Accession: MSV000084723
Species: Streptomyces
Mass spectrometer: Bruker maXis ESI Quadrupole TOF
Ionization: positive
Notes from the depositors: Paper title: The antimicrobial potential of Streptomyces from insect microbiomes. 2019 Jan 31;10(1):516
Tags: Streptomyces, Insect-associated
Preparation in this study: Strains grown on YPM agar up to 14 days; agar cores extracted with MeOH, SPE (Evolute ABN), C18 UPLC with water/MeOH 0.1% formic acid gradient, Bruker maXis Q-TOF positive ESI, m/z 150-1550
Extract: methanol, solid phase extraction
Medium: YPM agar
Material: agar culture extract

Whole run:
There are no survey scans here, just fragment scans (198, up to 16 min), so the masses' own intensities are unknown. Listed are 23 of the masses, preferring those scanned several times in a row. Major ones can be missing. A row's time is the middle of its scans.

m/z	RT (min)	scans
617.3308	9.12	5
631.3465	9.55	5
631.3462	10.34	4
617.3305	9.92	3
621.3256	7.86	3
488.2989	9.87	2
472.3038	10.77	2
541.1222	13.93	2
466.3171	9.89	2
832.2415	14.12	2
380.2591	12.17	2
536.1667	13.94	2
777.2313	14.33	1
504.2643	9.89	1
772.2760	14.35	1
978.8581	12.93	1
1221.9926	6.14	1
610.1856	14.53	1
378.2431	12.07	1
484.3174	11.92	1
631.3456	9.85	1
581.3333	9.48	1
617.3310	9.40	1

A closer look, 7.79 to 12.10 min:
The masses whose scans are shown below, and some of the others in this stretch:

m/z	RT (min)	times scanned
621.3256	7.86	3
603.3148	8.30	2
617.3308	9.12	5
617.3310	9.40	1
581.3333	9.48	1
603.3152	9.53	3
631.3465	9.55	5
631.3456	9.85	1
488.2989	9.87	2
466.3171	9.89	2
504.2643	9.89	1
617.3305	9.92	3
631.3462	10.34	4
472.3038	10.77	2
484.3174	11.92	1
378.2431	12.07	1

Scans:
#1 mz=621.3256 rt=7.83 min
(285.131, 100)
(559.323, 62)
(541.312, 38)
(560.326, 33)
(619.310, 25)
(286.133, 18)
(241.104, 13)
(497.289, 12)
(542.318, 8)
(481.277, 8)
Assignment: Formula candidates: C33H49O11+, score 0.27. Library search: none.

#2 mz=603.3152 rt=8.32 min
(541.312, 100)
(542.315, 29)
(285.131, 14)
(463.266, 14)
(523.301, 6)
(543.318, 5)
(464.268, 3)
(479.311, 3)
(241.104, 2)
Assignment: Likely Strevertene A, CC1C=CC=CC=CC=CC=CC(O)C(C(=O)O)C(O)CC(O)CCCC(O)CC(O)CC(O)C(C)C(=O)OC1C (C31H48O10, [M+Na]+). (p = 0.73).
Annotated peaks: 523.301 C30H44NaO6+ (loss of CH4O4); 541.312 C30H46NaO7+ (loss of CH2O3)
Structure candidates for C31H48O10 [M+Na]+, most likely first: Strevertene A, CC1C=CC=CC=CC=CC=CC(O)C(C(=O)O)C(O)CC(O)CCCC(O)CC(O)CC(O)C(C)C(=O)OC1C: 73%; something else: 27%

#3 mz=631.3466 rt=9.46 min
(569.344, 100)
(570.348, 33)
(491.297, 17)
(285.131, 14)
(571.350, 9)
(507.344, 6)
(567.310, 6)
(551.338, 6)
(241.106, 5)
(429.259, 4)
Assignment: Likely formula C33H52O10 ([M+Na]+, ion C33H52NaO10+). (p = 0.73).
Annotated peaks: 507.344 C31H48NaO4+; 551.338 C32H48NaO6+ (loss of CH4O4); 567.310 C28H48NaO10+ (loss of C5H4); 569.344 C32H50NaO7+ (loss of CH2O3)
Structure candidates for C33H52O10 [M+Na]+, most likely first: Strevertene E, CC(C)C1OC(=O)C(C)C(O)CC(O)CC(O)CCCC(O)CC(O)C(C(=O)O)C(O)C=CC=CC=CC=CC=CC1C: 11%; CCCC1OC(=O)C(C)C(O)CC(O)CC(O)CCCC(O)CC(O)C(C(=O)O)C(O)C=CC=CC=CC=CC=CC1C: 6%; Strevertene D, CCC1OC(=O)C(CC)C(O)CC(O)CC(O)CCCC(O)CC(O)C(C(=O)O)C(O)C=CC=CC=CC=CC=CC1C: 5%; something else: 78%

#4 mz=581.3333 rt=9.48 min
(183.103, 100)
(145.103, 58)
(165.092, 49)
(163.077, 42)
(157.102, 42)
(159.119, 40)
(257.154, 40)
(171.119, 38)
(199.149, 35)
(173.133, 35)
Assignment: [M+H]+ of C31H48O10; best candidate, uncertain: Strevertene A, CC1C=CC=CC=CC=CC=CC(O)C(C(=O)O)C(O)CC(O)CCCC(O)CC(O)CC(O)C(C)C(=O)OC1C. Another ion of the same compound would help confirm this. (p = 0.59).
Annotated peaks: 145.103 C11H13+; 157.102 C12H13+; 159.119 C12H15+; 163.077 C10H11O2+; 165.092 C10H13O2+; 171.119 C13H15+; 173.133 C13H17+; 183.103 C10H15O3+; 199.149 C15H19+; 257.154 C17H21O2+

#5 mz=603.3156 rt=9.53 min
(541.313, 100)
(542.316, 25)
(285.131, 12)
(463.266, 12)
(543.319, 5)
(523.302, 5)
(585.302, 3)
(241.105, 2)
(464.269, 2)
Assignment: Likely Strevertene A, CC1C=CC=CC=CC=CC=CC(O)C(C(=O)O)C(O)CC(O)CCCC(O)CC(O)CC(O)C(C)C(=O)OC1C (C31H48O10, [M+Na]+). (p = 0.73).
Annotated peaks: 523.302 C30H44NaO6+ (loss of CH4O4); 541.313 C30H46NaO7+ (loss of CH2O3)
Structure candidates for C31H48O10 [M+Na]+, most likely first: Strevertene A, CC1C=CC=CC=CC=CC=CC(O)C(C(=O)O)C(O)CC(O)CCCC(O)CC(O)CC(O)C(C)C(=O)OC1C: 73%; something else: 27%

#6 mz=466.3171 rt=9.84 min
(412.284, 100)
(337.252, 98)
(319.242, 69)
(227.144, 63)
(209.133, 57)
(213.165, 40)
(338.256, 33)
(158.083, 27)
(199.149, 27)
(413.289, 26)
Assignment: glycocholic acid, C26H43NO6, [M+H]+, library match (level 2). SMILES CC(CCC(=O)NCC(=O)O)C1CCC2C3C(O)CC4CC(O)CCC4(C)C3CC(O)C12C.
Annotated peaks: 158.083 C7H12NO3+; 199.149 C15H19+; 209.133 C16H17+; 213.165 C16H21+; 227.144 C16H19O+; 319.242 C24H31+; 337.252 C24H33O+; 412.284 C26H38NO3+ (loss of 3 H2O)

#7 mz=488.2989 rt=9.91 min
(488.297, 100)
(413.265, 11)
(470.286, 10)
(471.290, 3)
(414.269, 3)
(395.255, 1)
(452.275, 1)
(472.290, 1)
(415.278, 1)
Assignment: Elutes with scan 6, and together they fit one molecule, C26H43NO6, as [M+H]+ there and [M+Na]+ here. Likely glycocholic acid, CC(CCC(=O)NCC(=O)O)C1CCC2C3C(O)CC4CC(O)CCC4(C)C3CC(O)C12C or a close isomer (C26H43NO6, [M+Na]+). (p = 0.81).
Annotated peaks: 413.265 C24H38NaO4+ (loss of C2H5NO2); 470.286 C26H41NNaO5+ (loss of H2O); 488.297 C26H43NNaO6+ precursor
Structure candidates for C26H43NO6 [M+Na]+, most likely first: glycocholic acid, CC(CCC(=O)NCC(=O)O)C1CCC2C3C(O)CC4CC(O)CCC4(C)C3CC(O)C12C: 39%; CC(CCC(=O)NCC(=O)O)C1CCC2C3CC(O)C4CC(O)CCC4(C)C3CC(O)C12C: 11%; CC(CCC(=O)NCC(=O)O)C1CCC2C3(O)CCC4CC(O)CCC4(C)C3CC(O)C12C: 5%; something else: 45%

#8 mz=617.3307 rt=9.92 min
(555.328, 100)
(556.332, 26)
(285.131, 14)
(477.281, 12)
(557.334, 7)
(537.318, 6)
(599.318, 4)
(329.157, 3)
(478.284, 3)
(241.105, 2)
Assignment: Formula candidates: C35H45N4O6+, score 0.10. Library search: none.

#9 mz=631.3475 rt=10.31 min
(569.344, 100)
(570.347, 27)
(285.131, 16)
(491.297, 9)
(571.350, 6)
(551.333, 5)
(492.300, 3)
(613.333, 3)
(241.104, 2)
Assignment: Likely formula C33H52O10 ([M+Na]+, ion C33H52NaO10+). (p = 0.73).
Annotated peaks: 551.333 C32H48NaO6+ (loss of CH4O4); 569.344 C32H50NaO7+ (loss of CH2O3)
Structure candidates for C33H52O10 [M+Na]+, most likely first: Strevertene E, CC(C)C1OC(=O)C(C)C(O)CC(O)CC(O)CCCC(O)CC(O)C(C(=O)O)C(O)C=CC=CC=CC=CC=CC1C: 11%; CCCC1OC(=O)C(C)C(O)CC(O)CC(O)CCCC(O)CC(O)C(C(=O)O)C(O)C=CC=CC=CC=CC=CC1C: 6%; Strevertene D, CCC1OC(=O)C(CC)C(O)CC(O)CC(O)CCCC(O)CC(O)C(C(=O)O)C(O)C=CC=CC=CC=CC=CC1C: 5%; something else: 78%

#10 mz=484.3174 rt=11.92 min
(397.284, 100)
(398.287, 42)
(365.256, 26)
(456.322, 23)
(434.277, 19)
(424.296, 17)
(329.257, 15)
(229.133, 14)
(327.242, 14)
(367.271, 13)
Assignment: Precursor loses CO to 456.322, C2H4O2 to 424.296. No formula scored well. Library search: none.

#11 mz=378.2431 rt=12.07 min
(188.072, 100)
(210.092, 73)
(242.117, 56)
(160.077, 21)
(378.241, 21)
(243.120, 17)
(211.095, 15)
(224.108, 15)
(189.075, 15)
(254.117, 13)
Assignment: Formula candidates: C25H32NO2+, score 0.56. Under C25H32NO2+: assigned ions: 254.117 C16H16NO2+, 242.117 C15H16NO2+, 224.108 C15H14NO+, 210.092 C14H12NO+, 188.072 C11H10NO2+, 160.077 C10H10NO+. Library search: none.

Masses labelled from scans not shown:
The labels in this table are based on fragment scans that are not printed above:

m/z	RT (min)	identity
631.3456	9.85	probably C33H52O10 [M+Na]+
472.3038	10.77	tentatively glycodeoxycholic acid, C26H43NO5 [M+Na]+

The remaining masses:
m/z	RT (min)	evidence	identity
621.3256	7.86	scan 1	no label
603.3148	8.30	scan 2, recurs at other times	likely Strevertene A, C31H48O10 [M+Na]+ (perhaps background, or a peak's tail)
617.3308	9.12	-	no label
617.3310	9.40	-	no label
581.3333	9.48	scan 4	tentatively Strevertene A, C31H48O10 [M+H]+
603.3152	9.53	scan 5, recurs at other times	likely Strevertene A, C31H48O10 [M+Na]+ (perhaps background, or a peak's tail)
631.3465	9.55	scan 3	probably C33H52O10 [M+Na]+
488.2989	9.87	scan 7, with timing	probably [M+Na]+ of the molecule that gives 466.3171 (putatively glycocholic acid)
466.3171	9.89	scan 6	putatively glycocholic acid, C26H43NO6 [M+H]+
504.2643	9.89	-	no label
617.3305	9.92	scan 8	no label
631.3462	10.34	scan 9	probably C33H52O10 [M+Na]+
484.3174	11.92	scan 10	no label
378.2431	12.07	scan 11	no label

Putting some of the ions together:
- At 9.89 min, 2 masses probably come from one molecule, putatively glycocholic acid (C26H43NO6): 466.3171 [M+H]+ and 488.2989 [M+Na]+.